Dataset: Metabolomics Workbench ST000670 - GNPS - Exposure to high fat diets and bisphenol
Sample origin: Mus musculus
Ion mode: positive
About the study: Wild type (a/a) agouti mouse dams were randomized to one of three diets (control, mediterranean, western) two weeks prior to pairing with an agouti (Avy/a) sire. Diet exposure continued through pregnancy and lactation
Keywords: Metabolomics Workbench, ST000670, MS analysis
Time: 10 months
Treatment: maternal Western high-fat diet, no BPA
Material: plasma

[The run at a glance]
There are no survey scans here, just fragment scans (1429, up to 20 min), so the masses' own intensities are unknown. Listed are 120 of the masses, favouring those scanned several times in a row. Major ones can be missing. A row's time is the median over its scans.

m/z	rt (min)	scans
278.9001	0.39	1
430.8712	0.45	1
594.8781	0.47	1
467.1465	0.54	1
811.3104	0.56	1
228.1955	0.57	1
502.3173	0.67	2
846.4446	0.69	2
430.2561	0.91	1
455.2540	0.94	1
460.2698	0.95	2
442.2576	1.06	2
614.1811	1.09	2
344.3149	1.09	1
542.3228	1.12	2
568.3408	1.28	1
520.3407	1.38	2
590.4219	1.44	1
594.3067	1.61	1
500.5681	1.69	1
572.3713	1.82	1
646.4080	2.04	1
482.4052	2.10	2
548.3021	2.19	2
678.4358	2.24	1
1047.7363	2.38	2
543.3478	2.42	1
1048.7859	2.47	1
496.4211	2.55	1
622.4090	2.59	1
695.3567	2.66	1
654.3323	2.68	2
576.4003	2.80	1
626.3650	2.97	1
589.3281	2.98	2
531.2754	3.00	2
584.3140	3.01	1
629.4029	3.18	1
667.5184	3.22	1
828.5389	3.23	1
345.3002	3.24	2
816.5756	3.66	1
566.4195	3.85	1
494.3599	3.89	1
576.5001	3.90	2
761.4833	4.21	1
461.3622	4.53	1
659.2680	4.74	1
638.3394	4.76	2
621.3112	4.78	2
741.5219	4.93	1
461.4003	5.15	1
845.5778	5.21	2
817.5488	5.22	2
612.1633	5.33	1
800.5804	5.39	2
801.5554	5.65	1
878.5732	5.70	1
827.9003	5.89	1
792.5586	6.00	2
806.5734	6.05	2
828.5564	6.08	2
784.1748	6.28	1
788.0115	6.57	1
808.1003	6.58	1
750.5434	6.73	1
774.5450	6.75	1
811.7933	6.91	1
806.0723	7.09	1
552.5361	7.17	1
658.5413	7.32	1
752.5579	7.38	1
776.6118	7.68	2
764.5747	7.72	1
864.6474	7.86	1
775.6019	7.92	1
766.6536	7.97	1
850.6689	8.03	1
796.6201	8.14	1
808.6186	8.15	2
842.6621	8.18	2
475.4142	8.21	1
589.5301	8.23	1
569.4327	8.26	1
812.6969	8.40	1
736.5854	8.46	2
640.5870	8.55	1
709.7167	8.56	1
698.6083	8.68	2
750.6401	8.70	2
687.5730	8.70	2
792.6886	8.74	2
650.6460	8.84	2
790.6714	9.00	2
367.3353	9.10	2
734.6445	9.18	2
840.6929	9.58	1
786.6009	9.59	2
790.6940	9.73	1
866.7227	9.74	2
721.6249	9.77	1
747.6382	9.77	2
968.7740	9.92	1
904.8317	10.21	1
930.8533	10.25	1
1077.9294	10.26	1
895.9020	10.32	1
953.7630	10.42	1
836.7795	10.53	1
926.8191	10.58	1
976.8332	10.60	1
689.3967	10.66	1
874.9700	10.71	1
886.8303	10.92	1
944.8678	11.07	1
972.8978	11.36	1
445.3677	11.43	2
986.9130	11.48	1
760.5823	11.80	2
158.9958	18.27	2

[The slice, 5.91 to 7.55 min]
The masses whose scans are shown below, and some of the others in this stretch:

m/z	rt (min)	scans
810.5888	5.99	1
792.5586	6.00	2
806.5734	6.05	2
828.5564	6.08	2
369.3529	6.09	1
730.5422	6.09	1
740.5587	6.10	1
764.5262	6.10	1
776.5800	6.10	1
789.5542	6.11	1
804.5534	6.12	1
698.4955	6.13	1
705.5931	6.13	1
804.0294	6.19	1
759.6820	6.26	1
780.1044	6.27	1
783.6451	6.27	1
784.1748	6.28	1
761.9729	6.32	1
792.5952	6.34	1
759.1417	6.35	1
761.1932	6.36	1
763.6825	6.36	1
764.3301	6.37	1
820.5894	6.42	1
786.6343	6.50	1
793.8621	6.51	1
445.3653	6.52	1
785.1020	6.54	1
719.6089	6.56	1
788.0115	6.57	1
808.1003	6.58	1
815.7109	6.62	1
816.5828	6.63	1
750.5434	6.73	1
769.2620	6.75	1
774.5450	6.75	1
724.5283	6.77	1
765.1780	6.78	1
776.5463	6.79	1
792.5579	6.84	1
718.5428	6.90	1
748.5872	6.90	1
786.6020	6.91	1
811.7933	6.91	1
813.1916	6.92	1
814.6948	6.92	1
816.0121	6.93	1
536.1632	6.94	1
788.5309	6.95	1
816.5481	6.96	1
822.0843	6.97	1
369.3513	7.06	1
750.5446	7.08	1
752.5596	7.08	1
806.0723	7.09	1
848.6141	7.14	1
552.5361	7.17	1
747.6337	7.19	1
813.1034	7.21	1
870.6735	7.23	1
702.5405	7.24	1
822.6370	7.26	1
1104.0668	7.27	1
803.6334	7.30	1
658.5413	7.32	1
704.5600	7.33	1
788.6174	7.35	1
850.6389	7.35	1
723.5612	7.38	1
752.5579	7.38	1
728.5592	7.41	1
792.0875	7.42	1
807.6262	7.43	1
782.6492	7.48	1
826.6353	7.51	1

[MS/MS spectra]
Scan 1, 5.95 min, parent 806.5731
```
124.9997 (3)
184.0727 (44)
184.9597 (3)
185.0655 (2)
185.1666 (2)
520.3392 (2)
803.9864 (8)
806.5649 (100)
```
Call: Assigned ions: 520.3392 C26H51NO7P+, 184.0727 C5H15NO4P+, 124.9997 C2H6O4P+. PC 38:6, C46H80NO8P, [M+H]+; phosphatidylcholine by its class-specific fragments.

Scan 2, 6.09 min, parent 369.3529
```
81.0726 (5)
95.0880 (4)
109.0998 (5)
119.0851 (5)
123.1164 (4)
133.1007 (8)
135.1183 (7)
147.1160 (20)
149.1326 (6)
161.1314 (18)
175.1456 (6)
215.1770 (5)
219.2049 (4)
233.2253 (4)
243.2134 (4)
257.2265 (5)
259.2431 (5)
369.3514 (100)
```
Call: Composition C27H45+; not identified further. This scan alone may not settle the call.

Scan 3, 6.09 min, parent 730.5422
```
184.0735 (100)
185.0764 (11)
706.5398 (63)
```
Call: phosphatidylcholine; PC 32:2; C40H76NO8P; [M+H]+.

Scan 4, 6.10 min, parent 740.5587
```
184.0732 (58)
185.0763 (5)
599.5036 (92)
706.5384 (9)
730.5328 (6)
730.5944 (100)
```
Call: Lipid: PC O-34:4 (C42H78NO7P, [M+H]+). Sum composition; the individual chains are not resolved.

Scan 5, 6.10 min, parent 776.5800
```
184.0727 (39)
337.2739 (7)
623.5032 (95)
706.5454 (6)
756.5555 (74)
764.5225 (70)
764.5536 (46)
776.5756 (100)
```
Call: Ion formula probably C42H83NO9P+. This scan alone may not settle the call.

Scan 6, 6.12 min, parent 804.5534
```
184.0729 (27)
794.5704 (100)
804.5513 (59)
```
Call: Ion formula probably C44H80NNaO8P+. Much of the strong signal is not assigned to this ion.

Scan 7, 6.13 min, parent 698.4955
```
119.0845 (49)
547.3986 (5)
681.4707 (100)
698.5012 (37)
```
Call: Mass differences fit NH3 to 681.4707. Ion formula probably C42H68NO7+.
Candidates for C42H64O7 [M+NH4]+, with the chance of each: CCCCCCCCCCCCCCCCCC(=O)OCC(O)C1OC(c2ccc(C)c(C)c2)OC2COC(c3ccc(C)c(C)c3)OC21: 0.14; other: 0.86

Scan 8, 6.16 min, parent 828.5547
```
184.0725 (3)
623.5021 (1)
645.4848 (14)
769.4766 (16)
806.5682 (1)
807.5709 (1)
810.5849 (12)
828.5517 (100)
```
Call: This mass peaks at the same time as that of scan 1, and together they fit one molecule, C46H80NO8P, as [M+H]+ there and [M+Na]+ here. So this ion is probably C46H80NNaO8P+.

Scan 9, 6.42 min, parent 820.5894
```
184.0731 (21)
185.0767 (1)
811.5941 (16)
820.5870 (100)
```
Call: Composition C47H83NO8P+; not identified further. Class: Glycerophospholipids.

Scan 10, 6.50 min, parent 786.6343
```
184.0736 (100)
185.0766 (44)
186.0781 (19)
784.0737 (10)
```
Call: Level 4: C45H89NO7P+.

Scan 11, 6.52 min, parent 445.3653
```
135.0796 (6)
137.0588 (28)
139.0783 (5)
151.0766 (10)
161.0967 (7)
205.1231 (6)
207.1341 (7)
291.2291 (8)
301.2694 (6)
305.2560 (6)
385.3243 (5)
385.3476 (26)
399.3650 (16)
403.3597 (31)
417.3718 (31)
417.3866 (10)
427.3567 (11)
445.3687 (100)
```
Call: Mass differences fit CO to 417.3718. Composition C29H49O3+; not identified further. This scan alone may not settle the call.
Candidates for C29H48O3 [M+H]+, with the chance of each: CC(=O)Oc1cc(C)c2c(c1)CCC(C)(CCCC(C)CCCC(C)CCCC(C)C)O2: 0.08; CC(=CCC1=C(C)C(=O)C2(C)OC2(C)C1=O)CCCC(C)CCCC(C)CCCC(C)C: 0.03; other: 0.89

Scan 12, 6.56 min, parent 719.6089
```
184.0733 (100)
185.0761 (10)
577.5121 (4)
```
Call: SM 35:0;O2, C40H83N2O6P, [M+H]+; sphingomyelin by its class-specific fragments. Sum composition; the individual chains are not resolved.

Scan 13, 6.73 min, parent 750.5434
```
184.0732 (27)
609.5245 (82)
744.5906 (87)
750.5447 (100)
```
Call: Mass differences fit C2H8NO4P to 609.5245. Ion formula probably C43H77NO7P+. Class: Glycerophospholipids.

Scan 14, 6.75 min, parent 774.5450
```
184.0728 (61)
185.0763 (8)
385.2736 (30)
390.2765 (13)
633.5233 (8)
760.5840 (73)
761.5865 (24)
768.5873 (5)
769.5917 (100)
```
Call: Composition C45H77NO7P+; not identified further. This scan alone may not settle the call.

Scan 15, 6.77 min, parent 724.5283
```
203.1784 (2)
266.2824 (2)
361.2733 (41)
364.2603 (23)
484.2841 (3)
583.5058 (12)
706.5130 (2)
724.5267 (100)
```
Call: Assigned product ions: 583.5058 C39H67O3+, 364.2603 C18H39NO4P+, 361.2733 C23H37O3+. Composition C41H75NO7P+; not identified further. Class: Glycerophospholipids.

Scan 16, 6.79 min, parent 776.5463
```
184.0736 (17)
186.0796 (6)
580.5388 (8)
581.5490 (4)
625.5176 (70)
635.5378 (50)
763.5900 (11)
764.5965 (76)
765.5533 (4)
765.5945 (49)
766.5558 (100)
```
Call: Ion formula probably C41H79NO10P+. Much of the strong signal is not assigned to this ion.

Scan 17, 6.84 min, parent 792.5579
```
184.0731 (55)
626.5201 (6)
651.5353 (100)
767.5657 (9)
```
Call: Mass differences fit C2H8NO4P to 651.5353. Ion formula probably C45H79NO8P+. Class: Glycerophospholipids.

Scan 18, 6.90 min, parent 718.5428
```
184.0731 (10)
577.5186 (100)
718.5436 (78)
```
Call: Fragments: 577.5186 C37H69O4+, 184.0731 C5H15NO4P+. Composition C39H77NO8P+; not identified further. Class: Glycerophospholipids.

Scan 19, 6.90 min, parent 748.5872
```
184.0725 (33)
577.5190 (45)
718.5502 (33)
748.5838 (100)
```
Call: Fragment formulas: 577.5190 C37H69O4+, 184.0725 C5H15NO4P+. Lipid: PC 33:0 (C41H82NO8P, [M+H]+).

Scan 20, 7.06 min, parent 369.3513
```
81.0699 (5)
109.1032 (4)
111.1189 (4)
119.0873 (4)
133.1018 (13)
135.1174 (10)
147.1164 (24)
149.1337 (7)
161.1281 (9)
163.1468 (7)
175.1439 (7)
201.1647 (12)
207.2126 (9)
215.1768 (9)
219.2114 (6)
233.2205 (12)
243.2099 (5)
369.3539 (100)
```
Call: Composition C27H45+; not identified further.

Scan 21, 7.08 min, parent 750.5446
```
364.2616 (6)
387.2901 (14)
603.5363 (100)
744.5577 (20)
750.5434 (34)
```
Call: Fragments: 603.5363 C39H71O4+, 387.2901 C25H39O3+. Ion formula probably C43H77NO7P+. Class: Glycerophospholipids.

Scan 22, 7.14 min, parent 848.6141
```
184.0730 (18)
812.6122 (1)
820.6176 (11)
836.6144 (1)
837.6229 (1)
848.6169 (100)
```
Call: Mass differences fit CO to 820.6176. Ion formula probably C49H87NO8P+. Class: Glycerophospholipids. This scan alone may not settle the call.

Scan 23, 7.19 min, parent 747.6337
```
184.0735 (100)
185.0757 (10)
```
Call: C42H88N2O6P+; most likely C42H87N2O6P as [M+H]+. No structure assigned. Class: Sphingolipids.

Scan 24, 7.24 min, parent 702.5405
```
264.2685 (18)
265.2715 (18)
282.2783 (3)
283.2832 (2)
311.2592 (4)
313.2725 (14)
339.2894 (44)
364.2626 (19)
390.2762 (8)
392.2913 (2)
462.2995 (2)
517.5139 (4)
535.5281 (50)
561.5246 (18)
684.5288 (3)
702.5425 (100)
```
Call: Assigned ions: 561.5246 C37H69O3+, 390.2762 C20H41NO4P+, 339.2894 C21H39O3+, 313.2725 C19H37O3+, 311.2592 C19H35O3+, 264.2685 C18H34N+. Composition C39H77NO7P+; not identified further. Class: Glycerophospholipids.

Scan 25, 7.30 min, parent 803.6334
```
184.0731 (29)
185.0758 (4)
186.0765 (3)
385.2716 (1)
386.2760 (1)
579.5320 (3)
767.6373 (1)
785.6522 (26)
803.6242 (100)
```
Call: Ion formula probably C44H88N2O8P+. This scan alone may not settle the call.

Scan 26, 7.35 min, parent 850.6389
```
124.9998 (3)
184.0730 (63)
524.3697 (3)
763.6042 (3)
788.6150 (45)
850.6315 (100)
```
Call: Peaks explained: 524.3697 C26H55NO7P+, 184.0730 C5H15NO4P+, 124.9998 C2H6O4P+. C49H89NO8P+; most likely C49H88NO8P as [M+H]+. No structure assigned. Class: Glycerophospholipids.

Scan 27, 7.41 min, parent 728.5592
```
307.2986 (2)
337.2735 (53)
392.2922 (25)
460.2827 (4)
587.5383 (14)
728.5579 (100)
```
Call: Composition C41H79NO7P+; not identified further. Class: Glycerophospholipids.

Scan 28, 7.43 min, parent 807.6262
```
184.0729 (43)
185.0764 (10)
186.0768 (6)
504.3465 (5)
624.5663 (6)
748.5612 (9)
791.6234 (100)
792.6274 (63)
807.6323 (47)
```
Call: Ion formula probably C43H88N2O9P+. This scan alone may not settle the call.

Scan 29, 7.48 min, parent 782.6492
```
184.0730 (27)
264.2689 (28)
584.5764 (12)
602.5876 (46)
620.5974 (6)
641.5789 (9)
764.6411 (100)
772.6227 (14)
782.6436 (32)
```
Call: Fragments: 764.6411 C46H86NO7+, 602.5876 C40H76NO2+, 584.5764 C40H74NO+, 264.2689 C18H34N+. C46H88NO8+; most likely C46H87NO8 as [M+H]+. No structure assigned. Class: Sphingolipids.

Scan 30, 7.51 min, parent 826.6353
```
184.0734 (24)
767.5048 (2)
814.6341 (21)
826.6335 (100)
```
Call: Ion formula probably C47H89NO8P+.

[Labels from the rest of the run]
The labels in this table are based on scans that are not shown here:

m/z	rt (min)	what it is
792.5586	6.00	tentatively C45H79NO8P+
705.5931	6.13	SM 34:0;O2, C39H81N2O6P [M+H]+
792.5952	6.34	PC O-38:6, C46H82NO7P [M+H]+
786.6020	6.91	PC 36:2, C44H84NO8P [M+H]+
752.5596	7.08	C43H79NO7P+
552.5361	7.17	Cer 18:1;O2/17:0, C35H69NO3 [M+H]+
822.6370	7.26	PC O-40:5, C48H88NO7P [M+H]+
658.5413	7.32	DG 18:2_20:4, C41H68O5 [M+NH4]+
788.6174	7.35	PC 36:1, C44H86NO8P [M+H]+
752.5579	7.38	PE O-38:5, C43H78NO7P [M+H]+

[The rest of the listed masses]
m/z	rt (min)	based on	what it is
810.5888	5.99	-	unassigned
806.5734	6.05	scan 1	PC 38:6, C46H80NO8P [M+H]+
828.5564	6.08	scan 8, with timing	probably [M+Na]+ of the molecule that gives 806.5734 (PC 38:6)
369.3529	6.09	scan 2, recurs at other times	probably C27H45+ (perhaps background, or a peak's tail)
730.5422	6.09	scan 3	PC 32:2, C40H76NO8P [M+H]+
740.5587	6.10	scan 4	PC O-34:4, C42H78NO7P [M+H]+
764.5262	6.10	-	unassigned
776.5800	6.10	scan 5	tentatively C42H83NO9P+
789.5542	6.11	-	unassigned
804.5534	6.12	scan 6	tentatively C44H80NNaO8P+ (the spectrum may be mixed)
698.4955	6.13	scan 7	tentatively C42H68NO7+
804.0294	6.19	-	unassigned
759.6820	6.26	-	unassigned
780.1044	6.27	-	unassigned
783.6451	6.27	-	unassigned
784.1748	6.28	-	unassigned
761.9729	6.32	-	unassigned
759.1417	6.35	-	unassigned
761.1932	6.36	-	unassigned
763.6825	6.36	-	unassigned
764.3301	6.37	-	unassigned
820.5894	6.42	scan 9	C47H83NO8P+
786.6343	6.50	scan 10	C45H89NO7P+
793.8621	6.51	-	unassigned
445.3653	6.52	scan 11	probably C29H49O3+
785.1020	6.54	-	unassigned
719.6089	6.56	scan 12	SM 35:0;O2, C40H83N2O6P [M+H]+
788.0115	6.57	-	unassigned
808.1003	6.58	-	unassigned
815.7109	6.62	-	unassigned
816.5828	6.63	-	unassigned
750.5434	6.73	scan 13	tentatively C43H77NO7P+
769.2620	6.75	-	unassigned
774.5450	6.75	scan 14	probably C45H77NO7P+
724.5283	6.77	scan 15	C41H75NO7P+
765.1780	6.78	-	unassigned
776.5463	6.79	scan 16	tentatively C41H79NO10P+ (the spectrum may be mixed)
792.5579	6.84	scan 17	tentatively C45H79NO8P+
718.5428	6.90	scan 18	C39H77NO8P+
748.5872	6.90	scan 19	PC 33:0, C41H82NO8P [M+H]+
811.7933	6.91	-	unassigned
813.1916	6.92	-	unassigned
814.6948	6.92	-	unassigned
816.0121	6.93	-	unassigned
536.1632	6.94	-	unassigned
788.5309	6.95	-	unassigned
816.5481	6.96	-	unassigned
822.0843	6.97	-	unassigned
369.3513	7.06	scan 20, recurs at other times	probably C27H45+ (perhaps background, or a peak's tail)
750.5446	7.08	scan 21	tentatively C43H77NO7P+
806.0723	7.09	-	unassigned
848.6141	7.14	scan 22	tentatively C49H87NO8P+
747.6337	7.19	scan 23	probably C42H87N2O6P [M+H]+
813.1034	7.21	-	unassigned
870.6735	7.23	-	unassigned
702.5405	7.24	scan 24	C39H77NO7P+
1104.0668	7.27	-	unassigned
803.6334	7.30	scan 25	tentatively C44H88N2O8P+
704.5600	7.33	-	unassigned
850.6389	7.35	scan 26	probably C49H88NO8P [M+H]+
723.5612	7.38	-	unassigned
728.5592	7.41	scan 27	C41H79NO7P+
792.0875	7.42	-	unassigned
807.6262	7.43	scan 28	tentatively C43H88N2O9P+
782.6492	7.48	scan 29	probably C46H87NO8 [M+H]+
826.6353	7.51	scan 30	tentatively C47H89NO8P+

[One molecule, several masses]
- At 6.05 min, 2 masses probably come from one molecule, PC 38:6 (C46H80NO8P): 806.5734 [M+H]+ and 828.5564 [M+Na]+.